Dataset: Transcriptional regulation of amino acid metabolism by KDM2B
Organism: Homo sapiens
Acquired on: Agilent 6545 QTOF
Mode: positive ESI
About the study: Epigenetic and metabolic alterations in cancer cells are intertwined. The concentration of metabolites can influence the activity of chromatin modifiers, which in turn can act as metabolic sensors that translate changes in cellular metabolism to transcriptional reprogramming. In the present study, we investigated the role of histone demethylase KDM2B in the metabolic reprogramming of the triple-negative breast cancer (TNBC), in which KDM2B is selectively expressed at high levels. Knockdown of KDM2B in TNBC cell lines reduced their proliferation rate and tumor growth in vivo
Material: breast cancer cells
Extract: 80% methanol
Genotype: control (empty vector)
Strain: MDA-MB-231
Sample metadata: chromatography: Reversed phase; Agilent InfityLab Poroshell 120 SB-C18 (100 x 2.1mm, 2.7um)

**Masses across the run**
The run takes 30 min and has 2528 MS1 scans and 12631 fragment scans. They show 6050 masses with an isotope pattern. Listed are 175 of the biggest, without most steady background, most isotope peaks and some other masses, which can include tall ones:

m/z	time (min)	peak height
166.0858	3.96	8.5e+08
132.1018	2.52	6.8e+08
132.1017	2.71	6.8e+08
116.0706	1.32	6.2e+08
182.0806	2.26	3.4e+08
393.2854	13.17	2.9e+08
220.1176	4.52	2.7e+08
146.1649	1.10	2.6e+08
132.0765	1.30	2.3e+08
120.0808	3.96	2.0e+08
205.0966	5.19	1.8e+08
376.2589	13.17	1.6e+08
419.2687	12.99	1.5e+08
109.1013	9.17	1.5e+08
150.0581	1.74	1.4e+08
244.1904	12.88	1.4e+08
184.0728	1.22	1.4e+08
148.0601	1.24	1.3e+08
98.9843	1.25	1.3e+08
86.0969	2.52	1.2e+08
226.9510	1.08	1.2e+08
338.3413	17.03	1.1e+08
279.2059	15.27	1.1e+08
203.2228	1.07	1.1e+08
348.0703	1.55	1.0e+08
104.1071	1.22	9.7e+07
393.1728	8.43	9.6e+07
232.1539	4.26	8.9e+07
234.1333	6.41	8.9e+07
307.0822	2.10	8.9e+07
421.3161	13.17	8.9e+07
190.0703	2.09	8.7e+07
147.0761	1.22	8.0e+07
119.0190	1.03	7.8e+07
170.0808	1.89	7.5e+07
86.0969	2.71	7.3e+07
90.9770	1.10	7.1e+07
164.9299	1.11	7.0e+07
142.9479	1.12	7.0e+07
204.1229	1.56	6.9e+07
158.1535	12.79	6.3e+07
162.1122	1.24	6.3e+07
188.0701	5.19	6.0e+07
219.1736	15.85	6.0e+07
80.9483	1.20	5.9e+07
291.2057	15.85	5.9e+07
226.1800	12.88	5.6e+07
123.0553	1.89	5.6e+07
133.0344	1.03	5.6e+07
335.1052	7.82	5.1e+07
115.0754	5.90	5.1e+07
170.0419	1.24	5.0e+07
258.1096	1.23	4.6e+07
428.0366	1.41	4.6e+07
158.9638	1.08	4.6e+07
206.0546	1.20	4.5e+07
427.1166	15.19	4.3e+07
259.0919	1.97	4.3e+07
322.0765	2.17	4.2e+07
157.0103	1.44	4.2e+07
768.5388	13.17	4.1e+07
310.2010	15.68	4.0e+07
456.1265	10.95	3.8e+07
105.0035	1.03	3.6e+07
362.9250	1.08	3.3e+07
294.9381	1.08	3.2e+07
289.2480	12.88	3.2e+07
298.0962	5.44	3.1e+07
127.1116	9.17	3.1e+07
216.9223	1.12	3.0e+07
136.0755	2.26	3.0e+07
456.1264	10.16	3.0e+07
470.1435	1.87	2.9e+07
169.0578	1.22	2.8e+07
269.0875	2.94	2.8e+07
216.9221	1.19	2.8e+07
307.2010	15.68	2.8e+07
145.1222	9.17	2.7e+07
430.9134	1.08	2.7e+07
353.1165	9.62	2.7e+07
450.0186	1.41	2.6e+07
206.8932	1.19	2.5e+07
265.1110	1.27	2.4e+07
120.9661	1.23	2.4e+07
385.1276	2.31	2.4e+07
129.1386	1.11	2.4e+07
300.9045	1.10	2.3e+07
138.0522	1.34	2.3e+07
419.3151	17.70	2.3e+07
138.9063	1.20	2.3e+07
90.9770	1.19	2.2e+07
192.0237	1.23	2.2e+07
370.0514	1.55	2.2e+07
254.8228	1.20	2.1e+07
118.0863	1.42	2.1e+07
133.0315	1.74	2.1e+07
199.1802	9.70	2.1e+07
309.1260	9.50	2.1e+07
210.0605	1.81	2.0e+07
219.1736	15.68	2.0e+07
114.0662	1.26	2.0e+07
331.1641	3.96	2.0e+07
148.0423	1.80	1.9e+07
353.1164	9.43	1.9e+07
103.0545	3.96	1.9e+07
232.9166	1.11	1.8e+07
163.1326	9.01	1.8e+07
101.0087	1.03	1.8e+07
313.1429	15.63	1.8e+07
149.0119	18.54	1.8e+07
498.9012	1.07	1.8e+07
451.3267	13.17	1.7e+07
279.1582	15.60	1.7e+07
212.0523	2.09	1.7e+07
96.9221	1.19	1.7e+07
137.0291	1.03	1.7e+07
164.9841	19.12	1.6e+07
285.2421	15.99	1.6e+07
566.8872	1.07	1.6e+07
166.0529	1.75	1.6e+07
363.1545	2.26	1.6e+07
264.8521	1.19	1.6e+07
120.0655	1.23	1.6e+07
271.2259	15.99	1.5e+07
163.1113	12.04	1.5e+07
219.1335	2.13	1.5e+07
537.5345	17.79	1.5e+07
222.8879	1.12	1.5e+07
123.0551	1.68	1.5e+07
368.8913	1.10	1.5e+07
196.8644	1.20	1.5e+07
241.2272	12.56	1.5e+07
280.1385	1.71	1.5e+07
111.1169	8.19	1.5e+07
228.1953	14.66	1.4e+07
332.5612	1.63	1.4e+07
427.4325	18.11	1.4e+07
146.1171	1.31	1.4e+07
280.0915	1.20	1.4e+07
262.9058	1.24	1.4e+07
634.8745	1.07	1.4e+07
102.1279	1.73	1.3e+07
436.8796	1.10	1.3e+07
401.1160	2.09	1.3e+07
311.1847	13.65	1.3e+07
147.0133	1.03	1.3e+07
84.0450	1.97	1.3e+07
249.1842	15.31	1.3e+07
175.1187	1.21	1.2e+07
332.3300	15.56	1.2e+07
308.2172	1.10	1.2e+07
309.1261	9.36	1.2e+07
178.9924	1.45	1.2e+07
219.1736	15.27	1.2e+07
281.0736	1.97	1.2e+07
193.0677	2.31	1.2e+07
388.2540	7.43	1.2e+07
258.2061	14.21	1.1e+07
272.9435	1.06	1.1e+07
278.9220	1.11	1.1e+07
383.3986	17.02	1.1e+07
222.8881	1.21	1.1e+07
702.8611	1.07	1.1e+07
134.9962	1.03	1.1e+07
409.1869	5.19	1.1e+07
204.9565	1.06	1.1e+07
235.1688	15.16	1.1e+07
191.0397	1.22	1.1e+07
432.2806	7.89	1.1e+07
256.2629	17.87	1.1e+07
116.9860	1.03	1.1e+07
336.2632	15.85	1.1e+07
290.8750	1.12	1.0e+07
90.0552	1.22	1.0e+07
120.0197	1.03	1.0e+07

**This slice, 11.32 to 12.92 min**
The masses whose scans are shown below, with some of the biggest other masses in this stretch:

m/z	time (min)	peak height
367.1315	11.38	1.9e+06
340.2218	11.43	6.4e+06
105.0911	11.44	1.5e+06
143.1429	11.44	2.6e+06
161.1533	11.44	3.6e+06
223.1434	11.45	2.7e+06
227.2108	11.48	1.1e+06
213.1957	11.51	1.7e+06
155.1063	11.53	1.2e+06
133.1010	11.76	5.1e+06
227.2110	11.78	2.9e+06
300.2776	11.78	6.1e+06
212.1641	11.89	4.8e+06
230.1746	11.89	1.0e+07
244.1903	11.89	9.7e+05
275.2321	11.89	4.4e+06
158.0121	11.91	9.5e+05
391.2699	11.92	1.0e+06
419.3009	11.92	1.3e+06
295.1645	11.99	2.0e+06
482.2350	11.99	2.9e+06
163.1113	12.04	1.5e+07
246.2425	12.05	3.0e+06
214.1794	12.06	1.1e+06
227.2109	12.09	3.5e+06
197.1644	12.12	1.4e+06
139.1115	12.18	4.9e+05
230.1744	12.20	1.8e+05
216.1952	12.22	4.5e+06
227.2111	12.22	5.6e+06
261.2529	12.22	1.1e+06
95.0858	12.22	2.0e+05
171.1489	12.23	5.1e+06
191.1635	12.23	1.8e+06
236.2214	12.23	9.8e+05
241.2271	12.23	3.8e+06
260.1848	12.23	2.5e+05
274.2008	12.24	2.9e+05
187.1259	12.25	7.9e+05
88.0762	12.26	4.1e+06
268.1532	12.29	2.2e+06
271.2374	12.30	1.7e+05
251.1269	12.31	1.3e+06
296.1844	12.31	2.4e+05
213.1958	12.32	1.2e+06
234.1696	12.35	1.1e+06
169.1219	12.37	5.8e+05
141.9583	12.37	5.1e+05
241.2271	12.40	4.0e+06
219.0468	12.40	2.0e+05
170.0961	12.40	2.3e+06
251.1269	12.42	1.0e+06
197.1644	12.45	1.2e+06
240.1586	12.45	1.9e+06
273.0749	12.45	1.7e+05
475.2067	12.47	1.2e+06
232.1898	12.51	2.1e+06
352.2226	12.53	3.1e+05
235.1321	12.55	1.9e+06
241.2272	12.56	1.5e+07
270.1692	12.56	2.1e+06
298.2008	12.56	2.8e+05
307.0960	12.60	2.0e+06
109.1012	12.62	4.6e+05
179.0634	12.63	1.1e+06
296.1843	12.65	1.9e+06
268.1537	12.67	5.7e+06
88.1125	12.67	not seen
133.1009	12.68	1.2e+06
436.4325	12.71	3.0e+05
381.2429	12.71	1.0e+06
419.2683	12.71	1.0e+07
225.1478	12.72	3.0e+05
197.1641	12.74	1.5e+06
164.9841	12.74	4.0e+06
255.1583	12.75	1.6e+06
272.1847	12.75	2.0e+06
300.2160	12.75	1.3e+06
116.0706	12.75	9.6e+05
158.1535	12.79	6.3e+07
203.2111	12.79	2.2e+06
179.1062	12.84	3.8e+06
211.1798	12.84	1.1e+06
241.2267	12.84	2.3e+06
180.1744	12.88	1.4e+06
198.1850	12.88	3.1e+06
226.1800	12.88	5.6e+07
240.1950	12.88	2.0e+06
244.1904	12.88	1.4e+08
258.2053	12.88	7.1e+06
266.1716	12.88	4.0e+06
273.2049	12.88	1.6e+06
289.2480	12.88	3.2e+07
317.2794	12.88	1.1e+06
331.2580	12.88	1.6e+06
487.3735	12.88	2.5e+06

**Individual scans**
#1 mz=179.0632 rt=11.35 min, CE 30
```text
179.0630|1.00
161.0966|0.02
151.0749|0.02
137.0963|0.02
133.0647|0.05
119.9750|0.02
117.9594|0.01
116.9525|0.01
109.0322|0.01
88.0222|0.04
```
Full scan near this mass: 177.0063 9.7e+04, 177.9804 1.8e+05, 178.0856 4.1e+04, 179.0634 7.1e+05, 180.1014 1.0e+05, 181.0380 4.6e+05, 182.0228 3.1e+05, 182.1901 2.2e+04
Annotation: No formula scored well. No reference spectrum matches.

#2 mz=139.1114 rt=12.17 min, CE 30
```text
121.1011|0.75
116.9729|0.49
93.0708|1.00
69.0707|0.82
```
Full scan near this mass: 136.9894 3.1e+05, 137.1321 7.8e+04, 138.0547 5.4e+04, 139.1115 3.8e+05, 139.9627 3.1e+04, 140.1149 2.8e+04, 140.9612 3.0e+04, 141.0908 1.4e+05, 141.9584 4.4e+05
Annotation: Ion formula C9H15O+; adduct and structure open.
Fragment ions: 121.1011 C9H13+ loss of H2O; 93.0708 C7H9+ loss of C2H6O; 69.0707 C5H9+ loss of C4H6O

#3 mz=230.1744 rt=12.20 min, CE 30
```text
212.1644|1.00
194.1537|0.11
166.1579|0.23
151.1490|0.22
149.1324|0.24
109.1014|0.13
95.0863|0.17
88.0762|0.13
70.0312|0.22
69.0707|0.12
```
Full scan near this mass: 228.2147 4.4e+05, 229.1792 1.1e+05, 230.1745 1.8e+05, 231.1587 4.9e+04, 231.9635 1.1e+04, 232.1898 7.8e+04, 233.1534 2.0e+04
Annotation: Ion formula C12H24NO3+; adduct and structure open.
Fragment ions: 212.1644 C12H22NO2+ loss of H2O; 194.1537 C12H20NO+ loss of 2 H2O; 151.1490 C11H19+ loss of CH5NO3; 149.1324 C11H17+; 109.1014 C8H13+ loss of C4H11NO3; 95.0863 C7H11+ loss of C5H13NO3; 69.0707 C5H9+ loss of C7H15NO3

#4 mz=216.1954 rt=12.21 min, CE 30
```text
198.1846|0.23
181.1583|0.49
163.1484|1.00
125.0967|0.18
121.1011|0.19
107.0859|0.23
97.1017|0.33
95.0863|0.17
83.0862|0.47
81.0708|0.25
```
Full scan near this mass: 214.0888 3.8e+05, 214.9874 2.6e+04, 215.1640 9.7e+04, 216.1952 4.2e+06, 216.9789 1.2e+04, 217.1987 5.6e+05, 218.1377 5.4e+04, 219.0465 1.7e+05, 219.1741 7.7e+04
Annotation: Ion formula C12H26NO2+; adduct and structure open. Likely class: Fatty Acyls.
Fragment ions: 181.1583 C12H21O+ loss of H2O + NH3; 163.1484 C12H19+ loss of 2 H2O + NH3; 121.1011 C9H13+; 107.0859 C8H11+; 97.1017 C7H13+ loss of C5H13NO2; 95.0863 C7H11+; 83.0862 C6H11+ loss of C6H15NO2; 81.0708 C6H9+

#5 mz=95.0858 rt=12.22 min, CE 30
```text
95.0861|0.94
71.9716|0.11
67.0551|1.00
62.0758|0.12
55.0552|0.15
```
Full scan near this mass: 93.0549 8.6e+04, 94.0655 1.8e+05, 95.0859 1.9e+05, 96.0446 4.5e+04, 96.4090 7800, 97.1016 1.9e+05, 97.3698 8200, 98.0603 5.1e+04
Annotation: Best ion formula, uncertain: C7H11+.
Fragment ions: 95.0861 C7H11+ precursor; 67.0551 C5H7+ loss of C2H4; 55.0552 C4H7+ loss of C3H4

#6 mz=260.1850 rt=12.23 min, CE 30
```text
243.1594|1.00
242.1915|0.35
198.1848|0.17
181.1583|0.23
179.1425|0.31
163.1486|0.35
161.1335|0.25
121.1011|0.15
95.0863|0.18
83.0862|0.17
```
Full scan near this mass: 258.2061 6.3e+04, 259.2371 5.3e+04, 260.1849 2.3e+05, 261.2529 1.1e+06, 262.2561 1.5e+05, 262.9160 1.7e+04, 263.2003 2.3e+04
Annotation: Ion C13H26NO4+, likely [M+NH4]+ of C13H22O4; structure open.
Fragment ions: 243.1594 C13H23O4+ loss of NH3; 181.1583 C12H21O+ loss of CH5NO3; 163.1486 C12H19+; 161.1335 C12H17+; 121.1011 C9H13+; 95.0863 C7H11+ loss of C6H15NO4; 83.0862 C6H11+ loss of C7H15NO4

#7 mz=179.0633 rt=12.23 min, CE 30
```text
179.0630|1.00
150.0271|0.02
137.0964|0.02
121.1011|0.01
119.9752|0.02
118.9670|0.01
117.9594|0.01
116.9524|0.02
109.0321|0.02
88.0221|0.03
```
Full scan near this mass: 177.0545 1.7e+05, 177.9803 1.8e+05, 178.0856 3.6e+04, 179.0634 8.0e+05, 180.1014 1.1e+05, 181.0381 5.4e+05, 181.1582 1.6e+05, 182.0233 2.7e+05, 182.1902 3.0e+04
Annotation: No formula scored well. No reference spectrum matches.

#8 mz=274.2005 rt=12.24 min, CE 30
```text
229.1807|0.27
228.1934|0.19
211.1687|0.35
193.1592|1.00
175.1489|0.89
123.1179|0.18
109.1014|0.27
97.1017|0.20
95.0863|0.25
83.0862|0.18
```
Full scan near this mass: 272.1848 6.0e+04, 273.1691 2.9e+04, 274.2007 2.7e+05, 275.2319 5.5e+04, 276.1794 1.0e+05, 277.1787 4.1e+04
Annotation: Ion C14H28NO4+, likely [M+NH4]+ of C14H24O4; structure open.
Fragment ions: 229.1807 C13H25O3+ loss of CH3NO; 193.1592 C13H21O+; 175.1489 C13H19+; 123.1179 C9H15+ loss of C5H13NO4; 109.1014 C8H13+ loss of C6H15NO4; 97.1017 C7H13+ loss of C7H15NO4; 95.0863 C7H11+ loss of C7H17NO4; 83.0862 C6H11+ loss of C8H17NO4

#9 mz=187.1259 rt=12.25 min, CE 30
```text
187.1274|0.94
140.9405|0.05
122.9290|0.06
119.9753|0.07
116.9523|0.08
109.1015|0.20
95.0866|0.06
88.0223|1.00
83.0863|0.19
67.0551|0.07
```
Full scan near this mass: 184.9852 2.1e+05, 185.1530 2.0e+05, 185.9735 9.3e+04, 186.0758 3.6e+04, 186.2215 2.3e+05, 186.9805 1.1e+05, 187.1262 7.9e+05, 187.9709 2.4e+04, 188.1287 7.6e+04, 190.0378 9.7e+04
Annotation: [M+H]+ of C9H18N2S; best candidate, uncertain: 3-cyclohexyl-1,1-dimethylthiourea, CN(C)C(=S)NC1CCCCC1.
Fragment ions: 187.1274 C9H19N2S+ precursor; 109.1015 C8H13+ loss of CH6N2S; 95.0866 C7H11+ loss of C2H8N2S; 88.0223 C3H6NS+ loss of C6H13N; 83.0863 C6H11+ loss of C3H8N2S; 67.0551 C5H7+ loss of C4H12N2S
Structure candidates for C9H18N2S [M+H]+, most likely first: 3-cyclohexyl-1,1-dimethylthiourea, CN(C)C(=S)NC1CCCCC1, p=0.61; something else, p=0.39

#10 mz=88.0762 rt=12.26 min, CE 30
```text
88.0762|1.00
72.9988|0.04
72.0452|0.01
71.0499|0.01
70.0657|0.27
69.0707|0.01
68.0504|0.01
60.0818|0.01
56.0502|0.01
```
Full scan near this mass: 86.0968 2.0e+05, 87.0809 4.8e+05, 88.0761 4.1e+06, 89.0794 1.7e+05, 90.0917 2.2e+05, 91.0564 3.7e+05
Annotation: Ion formula C4H10NO+; adduct and structure open.
Fragment ions: 88.0762 C4H10NO+ precursor; 70.0657 C4H8N+ loss of H2O; 56.0502 C3H6N+ loss of CH4O
Structure candidates, most likely first: Diethanolamine, OCCNCCO as [M+H-H2O]+, p=0.28; 1,2-dimethylaziridin-2-ol, CN1CC1(C)O as [M+H]+, p=0.05; 2-(1-Aziridinyl)ethanol, OCCN1CC1 as [M+H]+, p=0.04; something else, p=0.63

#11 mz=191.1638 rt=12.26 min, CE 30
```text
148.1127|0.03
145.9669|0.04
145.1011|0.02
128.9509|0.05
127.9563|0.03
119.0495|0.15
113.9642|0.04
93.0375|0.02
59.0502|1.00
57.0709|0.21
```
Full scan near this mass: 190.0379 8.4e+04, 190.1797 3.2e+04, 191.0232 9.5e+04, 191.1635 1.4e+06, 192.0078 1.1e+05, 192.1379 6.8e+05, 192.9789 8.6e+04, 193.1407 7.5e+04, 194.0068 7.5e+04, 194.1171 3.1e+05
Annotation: Ion C10H23O3+, likely [M+H]+ of C10H22O3; structure open. Likely class: Organooxygen compounds. A better scan would help confirm this.
Fragment ions: 59.0502 C3H7O+ loss of C7H16O2; 57.0709 C4H9+ loss of C6H14O3
Structure candidates for C10H22O3 [M+H]+, most likely first: 1-(1-butoxypropan-2-yloxy)propan-2-ol, CCCCOCC(C)OCC(C)O, p=0.07; 3-(3-butoxypropoxy)propan-1-ol, CCCCOCCCOCCCO (in silico), p=0.03; something else, p=0.90

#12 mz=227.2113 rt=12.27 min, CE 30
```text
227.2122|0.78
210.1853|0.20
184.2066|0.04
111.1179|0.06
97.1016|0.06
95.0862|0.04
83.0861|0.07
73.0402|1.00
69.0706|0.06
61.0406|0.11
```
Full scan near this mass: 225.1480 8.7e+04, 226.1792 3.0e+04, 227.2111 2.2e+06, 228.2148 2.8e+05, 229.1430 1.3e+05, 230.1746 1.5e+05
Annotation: Ion formula C13H27N2O+; adduct and structure open.
Fragment ions: 227.2122 C13H27N2O+ precursor; 210.1853 C13H24NO+ loss of NH3; 111.1179 C8H15+ loss of C5H12N2O; 97.1016 C7H13+ loss of C6H14N2O; 83.0861 C6H11+ loss of C7H16N2O; 73.0402 C2H5N2O+ loss of C11H22; 69.0706 C5H9+ loss of C8H18N2O

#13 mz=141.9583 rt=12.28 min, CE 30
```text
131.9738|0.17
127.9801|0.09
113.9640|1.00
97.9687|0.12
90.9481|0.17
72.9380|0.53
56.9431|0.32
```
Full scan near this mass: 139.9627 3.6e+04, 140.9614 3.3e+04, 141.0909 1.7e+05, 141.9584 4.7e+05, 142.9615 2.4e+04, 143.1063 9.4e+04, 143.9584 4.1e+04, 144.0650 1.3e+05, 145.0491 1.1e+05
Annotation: Likely inorganic or metal-containing ion.

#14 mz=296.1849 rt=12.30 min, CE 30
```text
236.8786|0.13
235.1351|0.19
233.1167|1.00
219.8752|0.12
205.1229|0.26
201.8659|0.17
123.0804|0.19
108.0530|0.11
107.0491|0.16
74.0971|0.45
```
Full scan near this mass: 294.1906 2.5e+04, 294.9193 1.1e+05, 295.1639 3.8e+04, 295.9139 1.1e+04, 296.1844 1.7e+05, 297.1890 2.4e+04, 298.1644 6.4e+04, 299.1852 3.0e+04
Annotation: Ion formula C16H26NO4+; adduct and structure open.

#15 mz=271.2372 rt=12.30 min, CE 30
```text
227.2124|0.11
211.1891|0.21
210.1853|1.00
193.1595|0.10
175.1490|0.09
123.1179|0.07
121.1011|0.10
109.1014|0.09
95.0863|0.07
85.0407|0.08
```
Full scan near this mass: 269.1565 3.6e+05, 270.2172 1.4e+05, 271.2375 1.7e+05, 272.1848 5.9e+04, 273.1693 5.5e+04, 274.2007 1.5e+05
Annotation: Best ion formula, uncertain: C15H31N2O2+.
Fragment ions: 227.2124 C13H27N2O+ loss of C2H4O; 210.1853 C13H24NO+ loss of C2H7NO; 193.1595 C13H21O+; 175.1490 C13H19+; 123.1179 C9H15+ loss of C6H16N2O2; 121.1011 C9H13+; 109.1014 C8H13+ loss of C7H18N2O2; 95.0863 C7H11+ loss of C8H20N2O2; 85.0407 C3H5N2O+ loss of C12H26O

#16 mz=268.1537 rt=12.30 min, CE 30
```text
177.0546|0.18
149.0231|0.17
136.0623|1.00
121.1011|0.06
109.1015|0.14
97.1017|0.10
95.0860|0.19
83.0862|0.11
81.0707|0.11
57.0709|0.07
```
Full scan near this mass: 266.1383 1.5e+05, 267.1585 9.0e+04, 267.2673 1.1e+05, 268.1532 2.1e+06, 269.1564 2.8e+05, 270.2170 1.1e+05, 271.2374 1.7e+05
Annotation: Best ion formula, uncertain: C14H22NO4+. Some main peaks are unassigned, so the spectrum may be mixed.

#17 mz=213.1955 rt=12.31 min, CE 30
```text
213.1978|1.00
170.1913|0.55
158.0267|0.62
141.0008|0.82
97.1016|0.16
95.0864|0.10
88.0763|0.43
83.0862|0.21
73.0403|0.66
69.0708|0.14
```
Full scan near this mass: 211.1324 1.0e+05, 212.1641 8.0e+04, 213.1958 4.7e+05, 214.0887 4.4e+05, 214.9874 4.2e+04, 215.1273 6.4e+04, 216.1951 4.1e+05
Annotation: Ion C12H25N2O+, likely [M+H]+ of C12H24N2O; structure open.
Fragment ions: 213.1978 C12H25N2O+ precursor; 170.1913 C11H24N+ loss of HNCO; 97.1016 C7H13+ loss of C5H12N2O; 95.0864 C7H11+ loss of C5H14N2O; 88.0763 C4H10NO+ loss of C8H15N; 83.0862 C6H11+ loss of C6H14N2O; 73.0403 C2H5N2O+ loss of C10H20; 69.0708 C5H9+ loss of C7H16N2O
Structure candidates for C12H24N2O [M+H]+, most likely first: CCCCCCCCC=CCNC(N)=O (in silico), p=0.11; 5-nonyl-4,5-dihydro-1,3-oxazol-2-amine, CCCCCCCCCC1CN=C(N)O1, p=0.03; something else, p=0.86

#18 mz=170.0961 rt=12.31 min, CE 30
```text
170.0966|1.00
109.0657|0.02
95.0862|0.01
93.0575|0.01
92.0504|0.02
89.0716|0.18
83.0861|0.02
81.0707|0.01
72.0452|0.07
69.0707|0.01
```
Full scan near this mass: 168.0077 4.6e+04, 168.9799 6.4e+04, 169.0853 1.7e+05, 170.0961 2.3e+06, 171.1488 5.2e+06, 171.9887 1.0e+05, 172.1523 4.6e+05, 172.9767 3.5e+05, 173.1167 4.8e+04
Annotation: Ion formula C12H12N+; adduct and structure open.

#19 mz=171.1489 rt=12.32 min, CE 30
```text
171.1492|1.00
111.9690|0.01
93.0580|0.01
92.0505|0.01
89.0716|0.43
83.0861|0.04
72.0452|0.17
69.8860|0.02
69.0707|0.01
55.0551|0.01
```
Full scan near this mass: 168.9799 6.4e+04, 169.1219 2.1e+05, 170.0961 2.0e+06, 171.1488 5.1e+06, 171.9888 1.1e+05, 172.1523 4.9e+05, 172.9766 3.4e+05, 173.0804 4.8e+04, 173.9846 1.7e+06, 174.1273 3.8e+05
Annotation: [M+H]+ of C9H18N2O; best candidate, uncertain: 3-Cyclohexyl-1,1-dimethylurea, CN(C)C(=O)NC1CCCCC1.
Fragment ions: 171.1492 C9H19N2O+ precursor; 89.0716 C3H9N2O+ loss of C6H10; 83.0861 C6H11+ loss of C3H8N2O; 72.0452 C3H6NO+ loss of C6H13N
Structure candidates for C9H18N2O [M+H]+, most likely first: 3-Cyclohexyl-1,1-dimethylurea, CN(C)C(=O)NC1CCCCC1, p=0.66; something else, p=0.34

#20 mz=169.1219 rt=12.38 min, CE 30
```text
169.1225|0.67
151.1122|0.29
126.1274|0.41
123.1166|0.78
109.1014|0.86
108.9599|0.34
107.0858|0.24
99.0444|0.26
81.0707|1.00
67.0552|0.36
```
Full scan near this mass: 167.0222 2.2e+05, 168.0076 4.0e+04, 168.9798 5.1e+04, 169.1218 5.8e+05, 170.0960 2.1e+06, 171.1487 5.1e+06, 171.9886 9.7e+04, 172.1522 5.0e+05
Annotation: Ion formula C10H17O2+; adduct and structure open.
Fragment ions: 169.1225 C10H17O2+ precursor; 151.1122 C10H15O+ loss of H2O; 123.1166 C9H15+ loss of CH2O2; 109.1014 C8H13+ loss of C2H4O2; 107.0858 C8H11+ loss of C2H6O2; 99.0444 C5H7O2+ loss of C5H10; 81.0707 C6H9+ loss of C4H8O2; 67.0552 C5H7+ loss of C5H10O2

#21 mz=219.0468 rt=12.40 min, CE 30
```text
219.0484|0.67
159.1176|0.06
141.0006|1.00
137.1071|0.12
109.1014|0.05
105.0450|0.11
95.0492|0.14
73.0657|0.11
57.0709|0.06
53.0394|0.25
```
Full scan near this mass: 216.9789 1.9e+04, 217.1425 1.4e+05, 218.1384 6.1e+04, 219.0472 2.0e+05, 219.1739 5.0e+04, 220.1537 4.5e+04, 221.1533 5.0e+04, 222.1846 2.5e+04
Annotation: [M+H]+ of C12H10O2S: Diphenylsulfone, O=S(=O)(c1ccccc1)c1ccccc1. Likely class: Benzene and substituted derivatives.
Fragment ions: 219.0484 C12H11O2S+ precursor; 141.0006 C6H5O2S+ from *S(=O)(=O)c1ccccc1; 95.0492 C6H7O+ loss of C6H4OS; 53.0394 C4H5+ loss of C8H6O2S
Structure candidates for C12H10O2S [M+H]+, most likely first: Diphenylsulfone, O=S(=O)(c1ccccc1)c1ccccc1, p=0.90; something else, p=0.10

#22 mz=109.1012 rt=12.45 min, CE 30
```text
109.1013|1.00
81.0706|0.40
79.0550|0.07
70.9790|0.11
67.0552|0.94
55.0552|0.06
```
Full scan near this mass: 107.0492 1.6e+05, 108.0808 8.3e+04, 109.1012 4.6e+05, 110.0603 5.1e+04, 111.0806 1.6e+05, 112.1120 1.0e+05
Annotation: Ion formula C8H13+; adduct and structure open.
Fragment ions: 109.1013 C8H13+ precursor; 81.0706 C6H9+ loss of C2H4; 79.0550 C6H7+ loss of C2H6; 67.0552 C5H7+ loss of C3H6; 55.0552 C4H7+ loss of C4H6

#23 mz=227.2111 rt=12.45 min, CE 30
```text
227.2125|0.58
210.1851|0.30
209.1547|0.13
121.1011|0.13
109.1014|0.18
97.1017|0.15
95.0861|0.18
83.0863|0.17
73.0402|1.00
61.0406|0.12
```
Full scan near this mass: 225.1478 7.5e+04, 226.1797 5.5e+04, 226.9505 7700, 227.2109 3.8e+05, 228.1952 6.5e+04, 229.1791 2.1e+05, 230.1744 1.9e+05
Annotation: Ion C13H27N2O+, likely [M+H]+ of C13H26N2O; structure open.
Fragment ions: 227.2125 C13H27N2O+ precursor; 210.1851 C13H24NO+ loss of NH3; 121.1011 C9H13+; 109.1014 C8H13+ loss of C5H14N2O; 97.1017 C7H13+ loss of C6H14N2O; 95.0861 C7H11+ loss of C6H16N2O; 83.0863 C6H11+ loss of C7H16N2O; 73.0402 C2H5N2O+ loss of C11H22

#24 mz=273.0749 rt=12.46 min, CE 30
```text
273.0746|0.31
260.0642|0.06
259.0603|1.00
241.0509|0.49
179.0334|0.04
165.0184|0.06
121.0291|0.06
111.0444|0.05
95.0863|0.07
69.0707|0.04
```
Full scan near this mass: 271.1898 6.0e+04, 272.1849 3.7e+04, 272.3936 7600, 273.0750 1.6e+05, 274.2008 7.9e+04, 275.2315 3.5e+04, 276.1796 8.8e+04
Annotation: Ion C15H13O5+, likely [M+H]+ of C15H12O5; structure open. Likely class: Benzene and substituted derivatives.
Fragment ions: 273.0746 C15H13O5+ precursor; 259.0603 C14H11O5+ loss of CH2; 241.0509 C14H9O4+ loss of CH4O; 165.0184 C8H5O4+ loss of C7H8O; 121.0291 C7H5O2+ loss of C8H8O3; 111.0444 C6H7O2+ loss of C9H6O3
Structure candidates for C15H12O5 [M+H]+, most likely first: methyl 2-hydroxy-5-(2-hydroxybenzoyl)benzoate, COC(=O)c1cc(C(=O)c2ccccc2O)ccc1O, p=0.18; something else, p=0.82

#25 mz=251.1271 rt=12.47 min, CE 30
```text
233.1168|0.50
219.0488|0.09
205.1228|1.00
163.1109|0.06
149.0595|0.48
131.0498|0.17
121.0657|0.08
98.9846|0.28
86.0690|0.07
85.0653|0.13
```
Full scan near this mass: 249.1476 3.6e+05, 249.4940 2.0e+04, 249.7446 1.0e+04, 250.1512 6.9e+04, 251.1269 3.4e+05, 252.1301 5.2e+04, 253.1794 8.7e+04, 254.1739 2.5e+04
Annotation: Ion C14H19O4+, likely [M+H]+ of C14H18O4; structure open. Likely class: Organooxygen compounds.
Fragment ions: 205.1228 C13H17O2+ loss of CH2O2; 149.0595 C9H9O2+ loss of C5H10O2; 131.0498 C9H7O+ loss of C5H12O3; 121.0657 C8H9O+ loss of C6H10O3; 85.0653 C5H9O+ loss of C9H10O3
Structure candidates for C14H18O4 [M+H]+, most likely first: 5-(4-methoxy-3-methylphenyl)-3-methyl-5-oxopentanoic acid, COc1ccc(C(=O)CC(C)CC(=O)O)cc1C, p=0.05; 5-(4-methoxy-2-methylphenyl)-3-methyl-5-oxopentanoic acid, COc1ccc(C(=O)CC(C)CC(=O)O)c(C)c1, p=0.03; 5-(3-methoxy-4-methylphenyl)-3-methyl-5-oxopentanoic acid, COc1cc(C(=O)CC(C)CC(=O)O)ccc1C, p=0.03; something else, p=0.89

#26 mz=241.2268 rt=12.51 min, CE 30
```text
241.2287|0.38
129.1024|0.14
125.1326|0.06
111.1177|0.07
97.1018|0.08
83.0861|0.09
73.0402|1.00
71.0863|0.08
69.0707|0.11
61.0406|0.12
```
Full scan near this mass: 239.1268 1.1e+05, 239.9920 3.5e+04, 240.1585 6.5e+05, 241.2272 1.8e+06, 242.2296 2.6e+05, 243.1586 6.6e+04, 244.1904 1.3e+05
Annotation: Ion C14H29N2O+, likely [M+H]+ of C14H28N2O; structure open.
Fragment ions: 241.2287 C14H29N2O+ precursor; 129.1024 C6H13N2O+ loss of C8H16; 125.1326 C9H17+ loss of C5H12N2O; 111.1177 C8H15+ loss of C6H14N2O; 97.1018 C7H13+ loss of C7H16N2O; 83.0861 C6H11+ loss of C8H18N2O; 73.0402 C2H5N2O+ loss of C12H24; 71.0863 C5H11+ loss of C9H18N2O; 69.0707 C5H9+ loss of C9H20N2O
Structure candidates for C14H28N2O [M+H]+, most likely first: 4-undecylimidazolidin-2-one, CCCCCCCCCCCC1CNC(=O)N1, p=0.08; 5,5-dipentyl-1,3-diazinan-2-one, CCCCCC1(CCCCC)CNC(=O)NC1, p=0.07; 4,5,6-tri(propan-2-yl)-1,3-diazepan-2-one, CC(C)C1CNC(=O)NC(C(C)C)C1C(C)C, p=0.04; CCCCCC1(CCCCC)CCNC(=O)N1 (in silico), p=0.03; something else, p=0.78

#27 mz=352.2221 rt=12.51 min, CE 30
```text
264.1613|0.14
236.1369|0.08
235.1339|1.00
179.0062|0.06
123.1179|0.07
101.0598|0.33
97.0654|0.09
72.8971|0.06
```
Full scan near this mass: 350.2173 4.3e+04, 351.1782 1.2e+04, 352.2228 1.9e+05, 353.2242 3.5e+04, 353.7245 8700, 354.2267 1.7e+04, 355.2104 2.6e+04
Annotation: Ion C18H30N3O4+; neutral C18H29N3O4, RDBE 6; structure open.
Fragment ions: 264.1613 C15H22NO3+ loss of C3H8N2O; 235.1339 C14H19O3+ loss of C4H11N3O; 123.1179 C9H15+; 101.0598 C5H9O2+; 97.0654 C6H9O+

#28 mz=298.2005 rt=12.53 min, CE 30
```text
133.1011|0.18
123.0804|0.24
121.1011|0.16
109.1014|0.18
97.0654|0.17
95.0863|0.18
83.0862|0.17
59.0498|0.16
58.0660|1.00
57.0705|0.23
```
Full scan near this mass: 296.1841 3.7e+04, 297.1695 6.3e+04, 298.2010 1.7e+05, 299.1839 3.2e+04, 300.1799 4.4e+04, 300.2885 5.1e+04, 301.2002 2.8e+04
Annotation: Ion formula C16H28NO4+; adduct and structure open.
Fragment ions: 133.1011 C10H13+ loss of C6H15NO4; 123.0804 C8H11O+ loss of C8H17NO3; 121.1011 C9H13+ loss of C7H15NO4; 109.1014 C8H13+ loss of C8H15NO4; 97.0654 C6H9O+; 95.0863 C7H11+; 83.0862 C6H11+; 59.0498 C3H7O+; 58.0660 C3H8N+; 57.0705 C4H9+

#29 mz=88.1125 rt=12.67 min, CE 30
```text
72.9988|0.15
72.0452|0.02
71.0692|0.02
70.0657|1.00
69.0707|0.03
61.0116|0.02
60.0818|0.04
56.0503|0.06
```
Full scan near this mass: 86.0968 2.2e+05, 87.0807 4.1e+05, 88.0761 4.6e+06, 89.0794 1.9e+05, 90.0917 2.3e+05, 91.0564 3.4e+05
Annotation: No formula scored well. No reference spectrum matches.

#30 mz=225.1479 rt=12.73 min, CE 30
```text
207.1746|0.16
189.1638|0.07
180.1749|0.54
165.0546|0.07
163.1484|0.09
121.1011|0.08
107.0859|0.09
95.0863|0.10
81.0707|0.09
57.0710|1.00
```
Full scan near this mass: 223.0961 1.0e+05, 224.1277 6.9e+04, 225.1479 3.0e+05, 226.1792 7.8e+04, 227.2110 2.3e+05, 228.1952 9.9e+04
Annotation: Ion C13H21O3+, likely [M+H]+ of C13H20O3; structure open.
Fragment ions: 163.1484 C12H19+ loss of CH2O3; 121.1011 C9H13+ loss of C4H8O3; 107.0859 C8H11+ loss of C5H10O3; 95.0863 C7H11+ loss of C6H10O3; 81.0707 C6H9+ loss of C7H12O3; 57.0710 C4H9+ loss of C9H12O3

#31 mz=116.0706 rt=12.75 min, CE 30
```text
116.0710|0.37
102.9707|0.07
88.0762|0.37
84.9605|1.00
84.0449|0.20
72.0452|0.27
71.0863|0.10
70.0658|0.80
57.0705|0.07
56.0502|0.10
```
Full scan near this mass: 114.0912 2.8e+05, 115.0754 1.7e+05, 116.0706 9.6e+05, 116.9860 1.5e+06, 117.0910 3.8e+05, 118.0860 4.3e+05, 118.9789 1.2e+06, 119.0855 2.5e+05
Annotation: Ion C5H10NO2+, likely [M+H]+ of C5H9NO2; structure open.
Fragment ions: 116.0710 C5H10NO2+ precursor; 88.0762 C4H10NO+ loss of CO; 84.0449 C4H6NO+ loss of CH4O; 72.0452 C3H6NO+ loss of C2H4O; 70.0658 C4H8N+ loss of CH2O2; 57.0705 C4H9+ loss of CHNO2; 56.0502 C3H6N+ loss of C2H4O2

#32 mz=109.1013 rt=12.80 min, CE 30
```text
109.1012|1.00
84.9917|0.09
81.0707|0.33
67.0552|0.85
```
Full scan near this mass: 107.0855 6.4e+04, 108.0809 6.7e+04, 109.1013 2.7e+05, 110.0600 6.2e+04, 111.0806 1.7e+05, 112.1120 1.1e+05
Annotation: Best ion formula, uncertain: C8H13+.
Fragment ions: 109.1012 C8H13+ precursor; 81.0707 C6H9+ loss of C2H4; 67.0552 C5H7+ loss of C3H6

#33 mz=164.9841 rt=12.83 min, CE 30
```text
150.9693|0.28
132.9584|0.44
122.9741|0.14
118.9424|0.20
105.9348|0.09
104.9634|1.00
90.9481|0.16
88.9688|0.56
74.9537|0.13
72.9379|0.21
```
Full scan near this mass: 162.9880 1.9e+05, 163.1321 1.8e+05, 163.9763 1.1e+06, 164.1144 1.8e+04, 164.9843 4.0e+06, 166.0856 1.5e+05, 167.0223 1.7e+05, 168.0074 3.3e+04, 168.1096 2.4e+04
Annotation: Likely inorganic or metal-containing ion.

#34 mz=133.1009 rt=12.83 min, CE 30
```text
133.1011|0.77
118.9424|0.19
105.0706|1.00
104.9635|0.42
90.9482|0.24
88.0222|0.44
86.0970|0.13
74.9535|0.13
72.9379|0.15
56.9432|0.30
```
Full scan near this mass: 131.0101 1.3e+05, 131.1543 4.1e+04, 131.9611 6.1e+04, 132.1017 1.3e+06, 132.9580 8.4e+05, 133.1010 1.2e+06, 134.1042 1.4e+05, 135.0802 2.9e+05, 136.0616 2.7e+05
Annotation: Losses from the precursor: C2H4 to 105.0706. Small ions: 105.0706 C8H9+. No formula scored well. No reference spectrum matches.

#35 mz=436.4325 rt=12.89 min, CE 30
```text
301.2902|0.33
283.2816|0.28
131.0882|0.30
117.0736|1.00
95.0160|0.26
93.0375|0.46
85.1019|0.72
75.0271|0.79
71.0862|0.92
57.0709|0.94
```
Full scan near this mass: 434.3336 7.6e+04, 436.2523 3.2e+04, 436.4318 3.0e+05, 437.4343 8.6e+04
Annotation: Small ions: 85.1019 C6H13+, 71.0862 C5H11+. No formula scored well. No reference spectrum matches.

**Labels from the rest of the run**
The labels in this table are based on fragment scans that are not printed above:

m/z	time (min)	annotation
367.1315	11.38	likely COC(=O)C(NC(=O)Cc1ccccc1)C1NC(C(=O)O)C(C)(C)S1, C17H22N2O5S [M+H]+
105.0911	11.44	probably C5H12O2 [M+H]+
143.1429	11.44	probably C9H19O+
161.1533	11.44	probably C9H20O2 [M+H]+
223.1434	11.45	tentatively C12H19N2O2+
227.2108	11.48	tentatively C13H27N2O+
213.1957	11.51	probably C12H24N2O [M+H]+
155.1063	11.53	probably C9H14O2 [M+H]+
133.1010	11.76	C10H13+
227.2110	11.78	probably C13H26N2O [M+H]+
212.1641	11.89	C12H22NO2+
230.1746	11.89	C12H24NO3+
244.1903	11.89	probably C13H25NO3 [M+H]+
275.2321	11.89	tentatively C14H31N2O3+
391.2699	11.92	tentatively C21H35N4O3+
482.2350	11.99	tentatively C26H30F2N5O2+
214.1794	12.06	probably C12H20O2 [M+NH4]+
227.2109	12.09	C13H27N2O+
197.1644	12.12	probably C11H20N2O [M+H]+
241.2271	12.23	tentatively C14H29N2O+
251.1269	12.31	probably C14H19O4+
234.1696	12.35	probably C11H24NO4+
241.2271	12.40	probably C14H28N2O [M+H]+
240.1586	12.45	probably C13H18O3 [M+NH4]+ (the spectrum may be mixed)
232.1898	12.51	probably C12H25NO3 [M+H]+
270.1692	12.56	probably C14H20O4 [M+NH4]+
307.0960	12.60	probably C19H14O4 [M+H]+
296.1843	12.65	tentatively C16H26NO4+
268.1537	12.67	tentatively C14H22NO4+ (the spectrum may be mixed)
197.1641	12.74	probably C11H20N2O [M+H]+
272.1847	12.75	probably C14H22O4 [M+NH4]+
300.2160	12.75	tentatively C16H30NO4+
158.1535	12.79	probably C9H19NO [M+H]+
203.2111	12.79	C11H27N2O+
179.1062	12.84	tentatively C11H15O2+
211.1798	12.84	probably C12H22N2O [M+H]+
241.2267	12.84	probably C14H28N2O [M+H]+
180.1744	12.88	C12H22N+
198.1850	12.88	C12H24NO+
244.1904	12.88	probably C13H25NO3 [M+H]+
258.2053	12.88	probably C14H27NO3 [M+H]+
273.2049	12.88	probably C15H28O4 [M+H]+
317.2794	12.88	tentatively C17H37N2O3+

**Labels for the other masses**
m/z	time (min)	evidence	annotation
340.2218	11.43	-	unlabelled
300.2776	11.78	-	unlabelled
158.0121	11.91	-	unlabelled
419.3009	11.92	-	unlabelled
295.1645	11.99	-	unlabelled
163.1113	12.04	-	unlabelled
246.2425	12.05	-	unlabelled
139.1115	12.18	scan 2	C9H15O+
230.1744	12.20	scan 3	C12H24NO3+
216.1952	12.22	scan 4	C12H26NO2+
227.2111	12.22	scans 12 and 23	probably C13H26N2O [M+H]+
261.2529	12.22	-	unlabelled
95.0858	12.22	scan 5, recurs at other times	tentatively C7H11+ (perhaps background, or a peak's tail)
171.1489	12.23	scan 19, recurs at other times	tentatively 3-Cyclohexyl-1,1-dimethylurea, C9H18N2O [M+H]+ (perhaps background, or a peak's tail)
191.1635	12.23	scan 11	probably C10H22O3 [M+H]+
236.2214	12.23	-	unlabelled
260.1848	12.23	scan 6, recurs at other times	probably C13H22O4 [M+NH4]+ (perhaps background, or a peak's tail)
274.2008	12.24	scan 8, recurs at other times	probably C14H24O4 [M+NH4]+ (perhaps background, or a peak's tail)
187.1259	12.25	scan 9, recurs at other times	tentatively 3-cyclohexyl-1,1-dimethylthiourea, C9H18N2S [M+H]+ (perhaps background, or a peak's tail)
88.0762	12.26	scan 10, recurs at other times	C4H10NO+ (perhaps background, or a peak's tail)
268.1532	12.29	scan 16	tentatively C14H22NO4+ (the spectrum may be mixed)
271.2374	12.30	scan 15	tentatively C15H31N2O2+
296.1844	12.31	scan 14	probably C16H26NO4+
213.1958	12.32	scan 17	probably C12H24N2O [M+H]+
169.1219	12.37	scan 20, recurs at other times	C10H17O2+ (perhaps background, or a peak's tail)
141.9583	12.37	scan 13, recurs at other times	probably an inorganic or metal-containing ion (perhaps background, or a peak's tail)
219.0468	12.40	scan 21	Diphenylsulfone, C12H10O2S [M+H]+, usually a lab contaminant
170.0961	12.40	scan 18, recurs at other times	probably C12H12N+ (perhaps background, or a peak's tail)
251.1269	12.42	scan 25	probably C14H18O4 [M+H]+
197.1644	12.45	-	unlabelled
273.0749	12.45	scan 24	probably C15H12O5 [M+H]+
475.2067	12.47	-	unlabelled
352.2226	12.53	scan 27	C18H30N3O4+
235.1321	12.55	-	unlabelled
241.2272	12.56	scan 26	probably C14H28N2O [M+H]+
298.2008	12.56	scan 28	C16H28NO4+
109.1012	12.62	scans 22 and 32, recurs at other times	C8H13+ (perhaps background, or a peak's tail)
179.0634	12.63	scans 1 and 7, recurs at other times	unlabelled (perhaps background, or a peak's tail)
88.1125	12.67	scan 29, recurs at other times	unlabelled (perhaps background, or a peak's tail)
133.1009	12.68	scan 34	unlabelled
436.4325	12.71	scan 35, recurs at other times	unlabelled (perhaps background, or a peak's tail)
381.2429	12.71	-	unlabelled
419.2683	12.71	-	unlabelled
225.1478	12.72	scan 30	probably C13H20O3 [M+H]+
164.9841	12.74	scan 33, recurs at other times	probably an inorganic or metal-containing ion (perhaps background, or a peak's tail)
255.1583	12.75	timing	probably [M+H]+ of the molecule that gives 272.1847 (C14H22O4)
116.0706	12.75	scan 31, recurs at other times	probably C5H9NO2 [M+H]+ (perhaps background, or a peak's tail)
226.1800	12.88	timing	probably [M+H-H2O]+ of the molecule that gives 244.1904 (C13H25NO3)
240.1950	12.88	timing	probably [M+H-H2O]+ of the molecule that gives 258.2053 (C14H27NO3)
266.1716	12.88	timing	probably [M+Na]+ of the molecule that gives 244.1904 (C13H25NO3)
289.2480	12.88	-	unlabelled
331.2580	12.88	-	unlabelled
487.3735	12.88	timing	probably [2M+H]+ of the molecule that gives 244.1904 (C13H25NO3)

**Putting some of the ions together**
- At 12.75 min, 2 masses probably come from one molecule, C14H22O4: 272.1847 [M+NH4]+ and 255.1583 [M+H]+.
- At 12.88 min, 4 masses probably come from one molecule, C13H25NO3: 244.1904 [M+H]+, 266.1716 [M+Na]+, 226.1800 [M+H-H2O]+ and 487.3735 [2M+H]+.
- At 12.88 min, 2 masses probably come from one molecule, C14H27NO3: 258.2053 [M+H]+ and 240.1950 [M+H-H2O]+.